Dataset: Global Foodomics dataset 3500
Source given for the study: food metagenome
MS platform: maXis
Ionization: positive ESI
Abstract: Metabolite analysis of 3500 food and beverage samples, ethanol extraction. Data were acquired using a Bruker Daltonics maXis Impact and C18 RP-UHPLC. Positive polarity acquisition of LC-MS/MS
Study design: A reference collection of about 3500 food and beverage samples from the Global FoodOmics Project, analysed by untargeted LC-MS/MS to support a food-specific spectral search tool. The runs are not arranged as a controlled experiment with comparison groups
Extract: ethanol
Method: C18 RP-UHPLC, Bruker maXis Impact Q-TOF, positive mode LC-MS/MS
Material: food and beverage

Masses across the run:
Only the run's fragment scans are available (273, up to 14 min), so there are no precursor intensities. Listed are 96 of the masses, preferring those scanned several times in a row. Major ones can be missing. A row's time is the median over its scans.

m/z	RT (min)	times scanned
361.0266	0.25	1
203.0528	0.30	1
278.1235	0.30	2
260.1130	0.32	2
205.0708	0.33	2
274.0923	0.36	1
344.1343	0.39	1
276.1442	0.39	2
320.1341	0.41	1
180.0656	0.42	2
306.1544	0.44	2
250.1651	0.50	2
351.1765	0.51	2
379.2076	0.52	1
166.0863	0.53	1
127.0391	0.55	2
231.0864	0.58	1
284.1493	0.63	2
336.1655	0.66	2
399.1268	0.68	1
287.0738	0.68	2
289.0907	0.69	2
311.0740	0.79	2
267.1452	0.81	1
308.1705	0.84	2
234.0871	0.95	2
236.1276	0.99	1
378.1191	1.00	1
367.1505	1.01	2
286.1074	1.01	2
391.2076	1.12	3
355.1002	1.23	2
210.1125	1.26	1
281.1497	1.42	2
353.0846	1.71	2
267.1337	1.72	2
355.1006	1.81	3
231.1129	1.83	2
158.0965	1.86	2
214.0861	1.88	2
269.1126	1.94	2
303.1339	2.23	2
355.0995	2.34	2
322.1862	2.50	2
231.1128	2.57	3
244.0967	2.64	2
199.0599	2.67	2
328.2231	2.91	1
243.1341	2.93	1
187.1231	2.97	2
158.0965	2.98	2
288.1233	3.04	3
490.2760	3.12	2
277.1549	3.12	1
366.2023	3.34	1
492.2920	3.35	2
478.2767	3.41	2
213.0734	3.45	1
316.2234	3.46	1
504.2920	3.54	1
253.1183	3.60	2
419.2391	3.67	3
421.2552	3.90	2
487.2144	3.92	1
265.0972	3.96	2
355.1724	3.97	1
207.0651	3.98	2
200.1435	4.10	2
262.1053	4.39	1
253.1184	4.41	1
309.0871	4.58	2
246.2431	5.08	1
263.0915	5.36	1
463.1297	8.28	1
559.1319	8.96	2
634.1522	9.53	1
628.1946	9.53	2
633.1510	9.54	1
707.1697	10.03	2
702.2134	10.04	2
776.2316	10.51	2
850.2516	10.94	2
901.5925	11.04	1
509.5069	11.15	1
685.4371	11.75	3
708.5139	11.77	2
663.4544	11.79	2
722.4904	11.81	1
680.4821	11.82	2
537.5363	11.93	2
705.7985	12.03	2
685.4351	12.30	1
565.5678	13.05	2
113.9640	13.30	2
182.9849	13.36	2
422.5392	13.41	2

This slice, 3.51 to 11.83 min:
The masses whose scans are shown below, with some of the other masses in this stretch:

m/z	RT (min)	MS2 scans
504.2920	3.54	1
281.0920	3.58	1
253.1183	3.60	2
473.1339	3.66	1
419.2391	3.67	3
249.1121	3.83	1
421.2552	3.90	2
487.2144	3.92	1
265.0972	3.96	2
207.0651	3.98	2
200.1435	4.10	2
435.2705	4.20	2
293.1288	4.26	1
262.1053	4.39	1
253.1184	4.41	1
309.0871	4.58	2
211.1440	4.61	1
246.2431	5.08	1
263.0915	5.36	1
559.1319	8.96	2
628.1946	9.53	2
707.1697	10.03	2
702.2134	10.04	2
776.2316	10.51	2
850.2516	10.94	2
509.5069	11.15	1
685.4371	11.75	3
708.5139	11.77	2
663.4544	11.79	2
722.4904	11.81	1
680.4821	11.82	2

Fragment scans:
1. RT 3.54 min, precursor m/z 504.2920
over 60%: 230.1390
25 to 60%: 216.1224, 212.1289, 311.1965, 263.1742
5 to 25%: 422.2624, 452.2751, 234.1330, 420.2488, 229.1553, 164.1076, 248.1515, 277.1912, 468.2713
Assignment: Best ion formula, uncertain: C23H42N3O9+. A better scan would help confirm this. Estimated probability 0.55.
Annotated peaks: 468.2713: C23H38N3O7+ (loss of 2 H2O) | 420.2488: C22H34N3O5+ | 311.1965: C16H27N2O4+ | 277.1912: C16H25N2O2+ | 263.1742: C15H23N2O2+ | 248.1515: C14H20N2O2+• | 234.1330: C10H20NO5+ | 230.1390: C11H20NO4+ | 229.1553: C11H21N2O3+ | 216.1224: C10H18NO4+ | 212.1289: C11H18NO3+ | 164.1076: C10H14NO+

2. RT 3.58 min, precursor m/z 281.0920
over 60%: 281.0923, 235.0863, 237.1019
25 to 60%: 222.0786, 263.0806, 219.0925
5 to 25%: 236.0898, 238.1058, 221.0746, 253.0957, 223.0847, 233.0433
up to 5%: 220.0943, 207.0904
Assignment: C16H13N2O3+; most likely C16H12N2O3 as [M+H]+. No structure assigned. Estimated probability 0.97.
Annotated peaks: 281.0923: precursor | 263.0806: C16H11N2O2+ (loss of H2O) | 237.1019: C15H13N2O+ (loss of CO2) | 235.0863: C15H11N2O+ (loss of CH2O2) | 222.0786: C14H10N2O+• | 219.0925: C15H11N2+ (loss of CH2O3)

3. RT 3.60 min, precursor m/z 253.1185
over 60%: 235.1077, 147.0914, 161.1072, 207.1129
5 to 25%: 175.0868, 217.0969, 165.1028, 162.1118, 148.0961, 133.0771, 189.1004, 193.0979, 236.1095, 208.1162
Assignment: C12H17N2O4+; most likely C12H16N2O4 as [M+H]+. No structure assigned. Estimated probability 1.00. Class: Diazines.
Possible structures for C12H16N2O4 [M+H]+ (probability): 3-ethyl-2,5-pyrazinedipropanoic acid, CCc1nc(CCC(=O)O)cnc1CCC(=O)O 0.43 | Cc1nc(CCC(=O)O)c(C)nc1CCC(=O)O 0.11 | O=C(O)CCCc1cnc(CCCC(=O)O)cn1 (in silico) 0.03 | none of these 0.43
Annotated peaks: 235.1077: C12H15N2O3+ (loss of H2O) | 217.0969: C12H13N2O2+ (loss of 2 H2O) | 207.1129: C11H15N2O2+ (loss of CH2O2) | 193.0979: C10H13N2O2+ (loss of C2H4O2) | 175.0868: C10H11N2O+ (loss of C2H6O3) | 165.1028: C9H13N2O+ (loss of C3H4O3) | 161.1072: C10H13N2+ (loss of C2H4O4) | 147.0914: C9H11N2+

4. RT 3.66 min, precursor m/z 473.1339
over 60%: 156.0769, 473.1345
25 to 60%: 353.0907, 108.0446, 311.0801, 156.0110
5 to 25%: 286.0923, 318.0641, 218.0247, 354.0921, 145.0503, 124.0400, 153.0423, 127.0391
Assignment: C18H25N4O9S+; most likely C18H24N4O9S as [M+H]+. No structure assigned. Estimated probability 0.99. Class: Benzene and substituted derivatives.
Possible structures for C18H24N4O9S [M+H]+ (probability): COc1cc(NS(=O)(=O)c2ccc(NC3OC(CO)C(O)C(O)C3O)cc2)nc(OC)n1 (in silico) 0.18 | none of these 0.82
Annotated peaks: 473.1345: precursor | 318.0641: C12H16NO7S+ | 286.0923: C12H16NO7+ | 156.0769: C6H10N3O2+ | 156.0110: C6H6NO2S+ | 127.0391: C6H7O3+ | 124.0400: C6H6NO2+ | 108.0446: C6H6NO+

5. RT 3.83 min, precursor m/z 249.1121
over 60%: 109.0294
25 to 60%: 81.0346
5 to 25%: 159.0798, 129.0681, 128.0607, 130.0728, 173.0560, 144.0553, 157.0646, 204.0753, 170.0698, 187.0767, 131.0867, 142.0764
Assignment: Best ion formula, uncertain: C14H17O4+. Estimated probability 0.74.
Possible structures for C14H16O4 [M+H]+ (probability): COC(=O)C1(C)CCc2cc(OC)ccc2C1=O 0.10 | none of these 0.90
Annotated peaks: 159.0798: C11H11O+ (loss of C3H6O3) | 157.0646: C11H9O+ (loss of C3H8O3) | 109.0294: C6H5O2+

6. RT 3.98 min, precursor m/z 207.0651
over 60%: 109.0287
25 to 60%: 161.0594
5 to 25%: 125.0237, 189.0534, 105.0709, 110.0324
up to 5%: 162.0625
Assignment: Ion formula C11H11O4+; adduct and structure open. Estimated probability 0.99.
Annotated peaks: 161.0594: C10H9O2+ (loss of CH2O2) | 125.0237: C6H5O3+ (loss of C5H6O) | 109.0287: C6H5O2+ (loss of C5H6O2) | 105.0709: C8H9+

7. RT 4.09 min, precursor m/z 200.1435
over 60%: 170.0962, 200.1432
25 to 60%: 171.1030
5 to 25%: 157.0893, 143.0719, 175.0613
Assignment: Best ion formula, uncertain: C14H18N+. The call may need more than this one scan. Estimated probability 0.84.
Annotated peaks: 200.1432: precursor | 170.0962: C12H12N+ (loss of C2H6) | 157.0893: C11H11N+•

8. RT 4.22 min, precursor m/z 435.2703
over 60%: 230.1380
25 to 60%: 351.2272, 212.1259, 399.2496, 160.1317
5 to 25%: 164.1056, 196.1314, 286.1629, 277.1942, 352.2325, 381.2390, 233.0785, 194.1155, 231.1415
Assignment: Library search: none. No confident formula. Precursor loses 2 H2O to 399.2496, 3 H2O to 381.2390.

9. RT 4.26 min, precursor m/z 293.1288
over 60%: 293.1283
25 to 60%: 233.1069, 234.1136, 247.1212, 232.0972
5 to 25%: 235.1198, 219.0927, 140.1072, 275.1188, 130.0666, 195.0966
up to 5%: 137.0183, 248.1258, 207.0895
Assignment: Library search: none. No confident formula. Precursor loses H2O to 275.1188, C2H4O2 to 233.1069.

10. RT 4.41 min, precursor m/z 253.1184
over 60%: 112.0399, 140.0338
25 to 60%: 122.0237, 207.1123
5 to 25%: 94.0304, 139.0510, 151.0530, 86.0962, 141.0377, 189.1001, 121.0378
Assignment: C12H17N2O4+; most likely C12H16N2O4 as [M+H]+. No structure assigned. Estimated probability 0.98. Class: Carboxylic acids and derivatives.
Possible structures for C12H16N2O4 [M+H]+ (probability): CC(C)CC(NC(=O)c1cccc(=O)[nH]1)C(=O)O 0.07 | CC(C)CC(NC(=O)c1ncccc1O)C(=O)O (in silico) 0.05 | CCC(C)C(NC(=O)c1ncccc1O)C(=O)O 0.03 | none of these 0.85
Annotated peaks: 207.1123: C11H15N2O2+ (loss of CH2O2) | 140.0338: C6H6NO3+ | 139.0510: C6H7N2O2+ | 122.0237: C6H4NO2+ | 112.0399: C5H6NO2+ | 86.0962: C5H12N+

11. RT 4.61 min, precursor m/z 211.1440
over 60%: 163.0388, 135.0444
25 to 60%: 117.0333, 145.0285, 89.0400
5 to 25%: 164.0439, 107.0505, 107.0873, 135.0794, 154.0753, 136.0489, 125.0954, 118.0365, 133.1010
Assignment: Best ion formula, uncertain: C11H19N2O2+. Some main peaks are unassigned, so the spectrum may be mixed.

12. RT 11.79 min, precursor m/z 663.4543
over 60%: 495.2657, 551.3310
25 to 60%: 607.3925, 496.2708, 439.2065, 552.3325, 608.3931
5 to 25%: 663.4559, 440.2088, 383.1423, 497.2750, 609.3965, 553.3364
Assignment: [M+H]+, C42H63O4P, CC(C)(C)c1ccc(OP(=O)(Oc2ccc(C(C)(C)C)cc2C(C)(C)C)Oc2ccc(C(C)(C)C)cc2C(C)(C)C)c(C(C)(C)C)c1, Tris(2,4-di-tert-butylphenyl)phosphate [level 2]. Belongs to Organic acids and derivatives > Organic phosphoric acids and derivatives.
Annotated peaks: 663.4559: precursor | 607.3925: C38H56O4P+ (loss of C4H8) | 551.3310: C34H48O4P+ | 495.2657: C30H40O4P+ | 383.1423: C22H24O4P+

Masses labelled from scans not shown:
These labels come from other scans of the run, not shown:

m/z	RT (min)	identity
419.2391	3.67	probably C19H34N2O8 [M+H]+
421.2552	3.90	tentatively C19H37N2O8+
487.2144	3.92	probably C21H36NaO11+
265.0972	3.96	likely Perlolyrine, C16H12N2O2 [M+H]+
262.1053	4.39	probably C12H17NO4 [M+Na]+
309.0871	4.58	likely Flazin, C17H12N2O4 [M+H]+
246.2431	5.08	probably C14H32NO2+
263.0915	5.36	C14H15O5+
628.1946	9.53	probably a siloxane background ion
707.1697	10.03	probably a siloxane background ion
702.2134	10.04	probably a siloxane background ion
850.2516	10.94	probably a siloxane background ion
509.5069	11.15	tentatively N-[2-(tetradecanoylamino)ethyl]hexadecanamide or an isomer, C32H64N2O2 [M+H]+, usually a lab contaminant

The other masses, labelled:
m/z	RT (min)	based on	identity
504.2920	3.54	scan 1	tentatively C23H42N3O9+
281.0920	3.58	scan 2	probably C16H12N2O3 [M+H]+
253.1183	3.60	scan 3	probably C12H16N2O4 [M+H]+
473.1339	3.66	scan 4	probably C18H24N4O9S [M+H]+
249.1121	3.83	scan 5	tentatively C14H17O4+
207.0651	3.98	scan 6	C11H11O4+
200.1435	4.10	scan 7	tentatively C14H18N+
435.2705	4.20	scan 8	unassigned
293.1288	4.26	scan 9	unassigned
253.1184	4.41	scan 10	probably C12H16N2O4 [M+H]+
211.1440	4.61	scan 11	tentatively C11H19N2O2+ (the spectrum may be mixed)
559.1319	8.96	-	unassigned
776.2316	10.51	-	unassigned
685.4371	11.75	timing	probably [M+Na]+ of the molecule that gives 663.4544 (putatively Tris(2,4-di-tert-butylphenyl)phosphate), usually a lab contaminant
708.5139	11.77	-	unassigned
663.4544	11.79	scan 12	putatively Tris(2,4-di-tert-butylphenyl)phosphate, C42H63O4P [M+H]+, usually a lab contaminant
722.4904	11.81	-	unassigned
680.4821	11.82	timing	probably [M+NH4]+ of the molecule that gives 663.4544 (putatively Tris(2,4-di-tert-butylphenyl)phosphate), usually a lab contaminant

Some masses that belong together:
- At 11.79 min, 3 masses probably come from one molecule, putatively Tris(2,4-di-tert-butylphenyl)phosphate (C42H63O4P), usually a lab contaminant: 663.4544 [M+H]+, 685.4371 [M+Na]+ and 680.4821 [M+NH4]+.